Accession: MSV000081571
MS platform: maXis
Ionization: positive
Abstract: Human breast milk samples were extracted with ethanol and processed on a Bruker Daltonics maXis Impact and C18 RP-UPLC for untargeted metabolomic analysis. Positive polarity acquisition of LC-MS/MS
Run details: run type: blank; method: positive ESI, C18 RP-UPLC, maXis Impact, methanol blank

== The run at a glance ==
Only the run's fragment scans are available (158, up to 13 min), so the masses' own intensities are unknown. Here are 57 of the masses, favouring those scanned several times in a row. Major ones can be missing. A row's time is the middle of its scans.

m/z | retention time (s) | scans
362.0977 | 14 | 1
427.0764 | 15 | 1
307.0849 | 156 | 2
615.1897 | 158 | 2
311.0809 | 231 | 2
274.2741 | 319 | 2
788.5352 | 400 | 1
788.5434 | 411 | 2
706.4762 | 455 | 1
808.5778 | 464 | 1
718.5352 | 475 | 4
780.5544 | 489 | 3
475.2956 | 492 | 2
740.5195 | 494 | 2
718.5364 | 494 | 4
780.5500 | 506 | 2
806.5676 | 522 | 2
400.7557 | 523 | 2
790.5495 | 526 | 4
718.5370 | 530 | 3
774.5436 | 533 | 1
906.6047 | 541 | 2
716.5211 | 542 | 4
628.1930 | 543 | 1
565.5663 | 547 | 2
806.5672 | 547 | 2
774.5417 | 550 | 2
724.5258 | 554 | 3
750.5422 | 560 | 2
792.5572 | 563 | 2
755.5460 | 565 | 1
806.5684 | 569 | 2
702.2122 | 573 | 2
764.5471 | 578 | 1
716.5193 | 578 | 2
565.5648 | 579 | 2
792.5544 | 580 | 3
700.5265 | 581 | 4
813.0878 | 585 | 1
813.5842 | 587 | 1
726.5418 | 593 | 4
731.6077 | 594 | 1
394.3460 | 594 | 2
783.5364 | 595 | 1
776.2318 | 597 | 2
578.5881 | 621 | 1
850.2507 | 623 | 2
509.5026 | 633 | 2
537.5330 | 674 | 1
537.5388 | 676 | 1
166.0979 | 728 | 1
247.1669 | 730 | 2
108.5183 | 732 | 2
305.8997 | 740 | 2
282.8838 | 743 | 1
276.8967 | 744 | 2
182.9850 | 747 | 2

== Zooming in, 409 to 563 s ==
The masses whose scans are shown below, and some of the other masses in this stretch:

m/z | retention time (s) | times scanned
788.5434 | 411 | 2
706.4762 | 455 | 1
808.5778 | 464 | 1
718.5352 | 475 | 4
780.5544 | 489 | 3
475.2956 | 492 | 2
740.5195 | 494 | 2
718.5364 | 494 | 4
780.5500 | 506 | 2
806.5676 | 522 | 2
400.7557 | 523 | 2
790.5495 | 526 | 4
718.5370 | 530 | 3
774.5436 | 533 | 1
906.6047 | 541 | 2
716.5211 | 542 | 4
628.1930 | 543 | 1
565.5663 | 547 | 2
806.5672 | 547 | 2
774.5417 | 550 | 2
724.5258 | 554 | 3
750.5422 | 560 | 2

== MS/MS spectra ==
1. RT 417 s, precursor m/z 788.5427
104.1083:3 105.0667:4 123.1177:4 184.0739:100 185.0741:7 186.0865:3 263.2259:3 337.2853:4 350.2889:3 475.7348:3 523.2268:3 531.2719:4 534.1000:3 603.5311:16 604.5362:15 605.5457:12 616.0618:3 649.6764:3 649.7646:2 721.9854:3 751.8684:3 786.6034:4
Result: Likely formula C42H78NO10P ([M+H]+, ion C42H79NO10P+). Class: Glycerophospholipids.
Peak formulas, by exact mass:
- 123.1177 = C9H15+

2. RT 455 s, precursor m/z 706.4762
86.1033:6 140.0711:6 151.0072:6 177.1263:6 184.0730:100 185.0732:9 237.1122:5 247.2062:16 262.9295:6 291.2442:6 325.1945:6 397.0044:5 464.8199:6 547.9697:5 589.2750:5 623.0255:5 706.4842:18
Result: ether phosphatidylcholine; PC O-32:7; C40H68NO7P; [M+H]+.
Peak formulas, by exact mass:
- 140.0711 = C7H10NO2+
- 237.1122 = C13H17O4+
- 247.2062 = C17H27O+
- 325.1945 = C25H25+
- 706.4842 = C40H69NO7P+ precursor

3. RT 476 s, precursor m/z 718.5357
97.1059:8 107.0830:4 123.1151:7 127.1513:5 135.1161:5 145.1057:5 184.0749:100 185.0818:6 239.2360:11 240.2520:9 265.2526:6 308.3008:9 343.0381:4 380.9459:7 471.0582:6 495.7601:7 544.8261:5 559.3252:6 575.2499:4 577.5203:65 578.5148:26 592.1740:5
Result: Ion formula C39H77NO8P+; adduct and structure open. Class: Glycerophospholipids.
Peak formulas, by exact mass:
- 135.1161 = C10H15+
- 185.0818 = C9H13O4+
- 239.2360 = C16H31O+
- 265.2526 = C18H33O+
- 577.5203 = C37H69O4+
- 578.5148 = C36H68NO4+

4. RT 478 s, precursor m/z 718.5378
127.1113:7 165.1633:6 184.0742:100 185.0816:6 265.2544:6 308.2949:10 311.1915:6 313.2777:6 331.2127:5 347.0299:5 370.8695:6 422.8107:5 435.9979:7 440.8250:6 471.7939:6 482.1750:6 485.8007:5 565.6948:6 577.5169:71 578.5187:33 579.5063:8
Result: Ion formula C39H77NO8P+; adduct and structure open.
Peak formulas, by exact mass:
- 127.1113 = C8H15O+
- 165.1633 = C12H21+
- 185.0816 = C9H13O4+
- 308.2949 = C20H38NO+
- 577.5169 = C37H69O4+

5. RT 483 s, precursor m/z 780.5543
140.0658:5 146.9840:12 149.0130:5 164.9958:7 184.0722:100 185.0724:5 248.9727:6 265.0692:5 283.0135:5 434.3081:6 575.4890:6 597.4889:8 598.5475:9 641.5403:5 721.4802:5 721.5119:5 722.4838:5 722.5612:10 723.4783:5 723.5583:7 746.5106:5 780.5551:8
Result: Ion formula C44H79NO8P+; adduct and structure open.
Peak formulas, by exact mass:
- 146.9840 = C4H4O4P+
- 597.4889 = C39H65O4+
- 721.4802 = C41H70O8P+ (C3H9N lost)
- 722.5612 = C43H79O6P+•
- 746.5106 = C43H73NO7P+
- 780.5551 = C44H79NO8P+ precursor

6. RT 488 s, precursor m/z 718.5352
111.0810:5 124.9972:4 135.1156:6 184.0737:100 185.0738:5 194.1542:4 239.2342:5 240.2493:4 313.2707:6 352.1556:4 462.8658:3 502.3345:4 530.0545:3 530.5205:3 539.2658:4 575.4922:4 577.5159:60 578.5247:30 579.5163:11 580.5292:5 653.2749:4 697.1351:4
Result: Ion formula C39H77NO8P+; adduct and structure open. Class: Glycerophospholipids.
Peak formulas, by exact mass:
- 111.0810 = C7H11O+
- 577.5159 = C37H69O4+
- 578.5247 = C33H73NO4P+

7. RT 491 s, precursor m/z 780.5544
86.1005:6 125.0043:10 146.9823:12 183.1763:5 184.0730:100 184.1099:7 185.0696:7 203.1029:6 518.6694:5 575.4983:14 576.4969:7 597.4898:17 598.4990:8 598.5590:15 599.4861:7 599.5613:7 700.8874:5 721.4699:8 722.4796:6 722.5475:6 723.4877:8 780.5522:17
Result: Likely formula C44H78NO8P ([M+H]+, ion C44H79NO8P+). Class: Glycerophospholipids.
Peak formulas, by exact mass:
- 184.1099 = C6H19NO3P+
- 576.4969 = C36H66NO4+
- 597.4898 = C39H65O4+
- 722.5475 = C42H77NO6P+ (C2H2O2 lost)
- 780.5522 = C44H79NO8P+ precursor

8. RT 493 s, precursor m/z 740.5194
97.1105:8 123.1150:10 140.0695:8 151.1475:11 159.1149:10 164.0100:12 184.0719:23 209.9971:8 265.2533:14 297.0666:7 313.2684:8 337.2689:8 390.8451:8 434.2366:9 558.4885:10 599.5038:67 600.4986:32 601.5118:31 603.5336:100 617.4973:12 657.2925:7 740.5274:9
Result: Ion formula C41H75NO8P+; adduct and structure open. Class: Glycerophospholipids.
Peak formulas, by exact mass:
- 151.1475 = C11H19+
- 164.0100 = C4H7NO4P+
- 265.2533 = C18H33O+
- 297.0666 = C17H14O3P+
- 558.4885 = C36H64NO3+
- 599.5038 = C39H67O4+
- 600.4986 = C38H66NO4+
- 603.5336 = C39H71O4+
- 740.5274 = C41H75NO8P+ precursor

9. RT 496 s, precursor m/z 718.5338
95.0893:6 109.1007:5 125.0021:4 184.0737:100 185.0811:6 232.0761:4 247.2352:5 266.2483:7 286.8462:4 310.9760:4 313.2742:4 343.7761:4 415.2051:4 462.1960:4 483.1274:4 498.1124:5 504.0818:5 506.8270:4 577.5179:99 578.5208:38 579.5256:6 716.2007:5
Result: Ion formula C39H77NO8P+; adduct and structure open. Class: Glycerophospholipids.
Peak formulas, by exact mass:
- 109.1007 = C8H13+
- 185.0811 = C9H13O4+
- 266.2483 = C17H32NO+
- 313.2742 = C19H37O3+
- 577.5179 = C37H69O4+

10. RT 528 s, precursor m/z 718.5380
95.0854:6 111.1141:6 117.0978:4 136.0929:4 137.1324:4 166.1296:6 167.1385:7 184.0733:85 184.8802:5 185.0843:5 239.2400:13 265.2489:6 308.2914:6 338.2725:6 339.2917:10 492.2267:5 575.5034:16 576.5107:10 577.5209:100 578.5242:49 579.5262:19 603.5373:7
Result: Ion formula C39H77NO8P+; adduct and structure open.
Peak formulas, by exact mass:
- 95.0854 = C7H11+
- 137.1324 = C10H17+
- 575.5034 = C37H67O4+
- 576.5107 = C33H71NO4P+
- 577.5209 = C37H69O4+

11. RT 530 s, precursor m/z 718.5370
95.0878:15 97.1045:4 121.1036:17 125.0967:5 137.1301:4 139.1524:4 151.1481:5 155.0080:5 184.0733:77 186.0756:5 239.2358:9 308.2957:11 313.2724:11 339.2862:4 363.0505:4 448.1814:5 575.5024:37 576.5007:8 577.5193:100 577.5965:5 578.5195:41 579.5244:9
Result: Ion formula C39H77NO8P+; adduct and structure open.
Peak formulas, by exact mass:
- 125.0967 = C8H13O+
- 151.1481 = C11H19+
- 239.2358 = C16H31O+
- 308.2957 = C20H38NO+
- 313.2724 = C19H37O3+
- 575.5024 = C37H67O4+
- 576.5007 = C36H66NO4+
- 577.5193 = C37H69O4+

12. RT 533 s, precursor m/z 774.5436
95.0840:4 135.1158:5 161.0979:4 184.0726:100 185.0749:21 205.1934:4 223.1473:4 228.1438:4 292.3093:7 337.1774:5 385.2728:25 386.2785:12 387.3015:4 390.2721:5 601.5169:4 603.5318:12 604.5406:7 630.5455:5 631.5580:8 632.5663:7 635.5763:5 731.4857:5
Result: Ion formula probably C45H77NO7P+.
Peak formulas, by exact mass:
- 337.1774 = C15H30O6P+
- 387.3015 = C22H44O3P+
- 603.5318 = C39H71O4+
- 630.5455 = C40H72NO4+
- 635.5763 = C44H75O2+

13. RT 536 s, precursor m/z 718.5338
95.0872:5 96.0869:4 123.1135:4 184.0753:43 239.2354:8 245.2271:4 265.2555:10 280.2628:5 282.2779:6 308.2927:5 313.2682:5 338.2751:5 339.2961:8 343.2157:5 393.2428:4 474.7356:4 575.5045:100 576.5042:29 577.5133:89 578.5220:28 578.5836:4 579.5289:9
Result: Ion formula C39H77NO8P+; adduct and structure open.
Peak formulas, by exact mass:
- 245.2271 = C18H29+
- 280.2628 = C18H34NO+
- 282.2779 = C18H36NO+
- 575.5045 = C37H67O4+

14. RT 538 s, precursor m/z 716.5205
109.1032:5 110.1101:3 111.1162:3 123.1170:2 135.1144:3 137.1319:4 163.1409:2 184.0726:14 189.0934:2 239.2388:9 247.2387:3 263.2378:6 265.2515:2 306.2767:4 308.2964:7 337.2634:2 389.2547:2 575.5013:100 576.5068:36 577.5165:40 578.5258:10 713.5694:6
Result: Ion formula C39H75NO8P+; adduct and structure open. Class: Glycerophospholipids.
Peak formulas, by exact mass:
- 137.1319 = C10H17+
- 263.2378 = C18H31O+
- 308.2964 = C20H38NO+
- 575.5013 = C37H67O4+
- 577.5165 = C37H69O4+

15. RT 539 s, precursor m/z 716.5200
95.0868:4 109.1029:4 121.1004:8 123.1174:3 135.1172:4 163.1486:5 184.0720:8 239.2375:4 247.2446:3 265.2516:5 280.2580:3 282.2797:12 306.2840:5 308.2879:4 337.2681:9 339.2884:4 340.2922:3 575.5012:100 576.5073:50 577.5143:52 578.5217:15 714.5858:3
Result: Ion formula C39H75NO8P+; adduct and structure open.
Peak formulas, by exact mass:
- 121.1004 = C9H13+
- 163.1486 = C12H19+
- 239.2375 = C16H31O+
- 265.2516 = C18H33O+
- 282.2797 = C18H36NO+
- 575.5012 = C37H67O4+

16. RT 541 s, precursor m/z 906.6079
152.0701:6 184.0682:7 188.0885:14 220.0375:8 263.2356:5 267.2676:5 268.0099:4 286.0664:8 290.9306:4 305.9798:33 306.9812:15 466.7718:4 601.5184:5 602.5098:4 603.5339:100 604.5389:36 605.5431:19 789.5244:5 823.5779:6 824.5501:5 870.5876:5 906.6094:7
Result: Likely formula C47H88NO13P ([M+H]+, ion C47H89NO13P+).
Possible structures for C47H88NO13P [M+H]+ (probability):
- CCCCCC=CCC=CCCCCCCCC(=O)OC(COC(=O)CCCCCCCCCCCCCCCCC)COP(=O)(O)OCCNCC1(O)OCC(O)C(O)C1O 46%
- something else 54%
Peak formulas, by exact mass:
- 152.0701 = C8H10NO2+
- 220.0375 = C7H11NO5P+
- 263.2356 = C18H31O+
- 267.2676 = C18H35O+
- 268.0099 = C10H6NO8+
- 601.5184 = C39H69O4+
- 603.5339 = C39H71O4+
- 789.5244 = C42H78O11P+
- 870.5876 = C47H85NO11P+ (2 H2O lost)
- 906.6094 = C47H89NO13P+ precursor

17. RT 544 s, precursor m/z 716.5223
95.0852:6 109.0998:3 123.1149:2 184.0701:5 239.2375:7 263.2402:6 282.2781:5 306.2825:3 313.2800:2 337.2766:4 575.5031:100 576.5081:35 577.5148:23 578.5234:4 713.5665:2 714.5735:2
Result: Lipid: PE 34:2 (C39H74NO8P, [M+H]+).
Peak formulas, by exact mass:
- 95.0852 = C7H11+
- 239.2375 = C16H31O+
- 282.2781 = C18H36NO+
- 575.5031 = C37H67O4+

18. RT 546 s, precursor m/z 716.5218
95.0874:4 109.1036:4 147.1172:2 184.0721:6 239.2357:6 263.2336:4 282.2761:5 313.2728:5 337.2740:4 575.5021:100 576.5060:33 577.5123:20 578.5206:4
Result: Ion formula C39H75NO8P+; adduct and structure open.
Peak formulas, by exact mass:
- 239.2357 = C16H31O+
- 313.2728 = C19H37O3+
- 337.2740 = C21H37O3+
- 575.5021 = C37H67O4+

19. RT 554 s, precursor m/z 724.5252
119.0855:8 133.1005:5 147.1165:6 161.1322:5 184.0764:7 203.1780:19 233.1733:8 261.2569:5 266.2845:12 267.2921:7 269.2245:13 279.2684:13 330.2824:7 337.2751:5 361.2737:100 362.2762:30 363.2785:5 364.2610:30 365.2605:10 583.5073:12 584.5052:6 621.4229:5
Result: Ion formula C41H75NO7P+; adduct and structure open. Class: Glycerophospholipids.
Peak formulas, by exact mass:
- 119.0855 = C9H11+
- 133.1005 = C10H13+
- 147.1165 = C11H15+
- 161.1322 = C12H17+
- 261.2569 = C19H33+
- 266.2845 = C18H36N+
- 279.2684 = C19H35O+
- 337.2751 = C21H37O3+
- 361.2737 = C23H37O3+
- 364.2610 = C18H39NO4P+
- 583.5073 = C39H67O3+
- 584.5052 = C38H66NO3+

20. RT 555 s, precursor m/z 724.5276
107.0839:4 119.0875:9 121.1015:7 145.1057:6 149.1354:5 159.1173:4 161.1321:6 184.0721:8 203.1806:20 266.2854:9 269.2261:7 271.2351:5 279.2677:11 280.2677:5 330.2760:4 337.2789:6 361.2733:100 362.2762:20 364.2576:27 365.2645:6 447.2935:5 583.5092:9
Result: Ion formula C41H75NO7P+; adduct and structure open.
Peak formulas, by exact mass:
- 121.1015 = C9H13+
- 159.1173 = C12H15+
- 161.1321 = C12H17+
- 266.2854 = C18H36N+
- 269.2261 = C20H29+
- 279.2677 = C19H35O+
- 361.2733 = C23H37O3+
- 583.5092 = C39H67O3+

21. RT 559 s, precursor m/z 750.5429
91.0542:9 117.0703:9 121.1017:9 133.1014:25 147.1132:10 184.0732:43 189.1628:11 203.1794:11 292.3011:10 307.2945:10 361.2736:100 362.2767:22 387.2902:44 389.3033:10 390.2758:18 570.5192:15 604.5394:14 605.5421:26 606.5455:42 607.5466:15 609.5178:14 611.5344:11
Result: Ion formula C43H77NO7P+; adduct and structure open.
Peak formulas, by exact mass:
- 91.0542 = C7H7+
- 117.0703 = C9H9+
- 121.1017 = C9H13+
- 133.1014 = C10H13+
- 189.1628 = C14H21+
- 203.1794 = C15H23+
- 292.3011 = C20H38N+
- 361.2736 = C23H37O3+
- 387.2902 = C25H39O3+
- 389.3033 = C25H41O3+
- 390.2758 = C20H41NO4P+
- 604.5394 = C39H72O4+•
- 606.5455 = C38H72NO4+

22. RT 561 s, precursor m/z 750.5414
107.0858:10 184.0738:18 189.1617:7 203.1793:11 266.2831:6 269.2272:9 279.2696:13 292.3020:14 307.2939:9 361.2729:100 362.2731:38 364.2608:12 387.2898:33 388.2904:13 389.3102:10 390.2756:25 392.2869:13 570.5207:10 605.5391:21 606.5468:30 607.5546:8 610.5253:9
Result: Likely formula C43H76NO7P ([M+H]+, ion C43H77NO7P+). Class: Glycerophospholipids.
Peak formulas, by exact mass:
- 107.0858 = C8H11+
- 203.1793 = C15H23+
- 266.2831 = C18H36N+
- 269.2272 = C20H29+
- 279.2696 = C19H35O+
- 361.2729 = C23H37O3+
- 364.2608 = C18H39NO4P+
- 387.2898 = C25H39O3+
- 390.2756 = C20H41NO4P+
- 606.5468 = C38H72NO4+

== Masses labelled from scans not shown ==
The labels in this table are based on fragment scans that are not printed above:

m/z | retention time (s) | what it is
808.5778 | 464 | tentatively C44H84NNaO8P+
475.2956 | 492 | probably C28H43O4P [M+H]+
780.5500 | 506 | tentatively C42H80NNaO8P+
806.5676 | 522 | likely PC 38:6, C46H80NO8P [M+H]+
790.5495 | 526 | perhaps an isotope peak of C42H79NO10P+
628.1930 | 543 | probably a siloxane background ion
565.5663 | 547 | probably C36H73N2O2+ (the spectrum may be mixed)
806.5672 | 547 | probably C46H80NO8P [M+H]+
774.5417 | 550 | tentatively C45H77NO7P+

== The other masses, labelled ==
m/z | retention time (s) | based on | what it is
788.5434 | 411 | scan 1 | probably C42H78NO10P [M+H]+
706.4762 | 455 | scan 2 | PC O-32:7, C40H68NO7P [M+H]+
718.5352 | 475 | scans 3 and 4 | C39H77NO8P+
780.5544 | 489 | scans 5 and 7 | probably C44H78NO8P [M+H]+
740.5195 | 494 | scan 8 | C41H75NO8P+
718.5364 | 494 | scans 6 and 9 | C39H77NO8P+
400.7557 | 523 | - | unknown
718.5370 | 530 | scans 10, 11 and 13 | C39H77NO8P+
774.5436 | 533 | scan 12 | tentatively C45H77NO7P+
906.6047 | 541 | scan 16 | probably C47H88NO13P [M+H]+
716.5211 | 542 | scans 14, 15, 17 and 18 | PE 34:2, C39H74NO8P [M+H]+
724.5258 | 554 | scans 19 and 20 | C41H75NO7P+
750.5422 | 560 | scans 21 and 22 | probably C43H76NO7P [M+H]+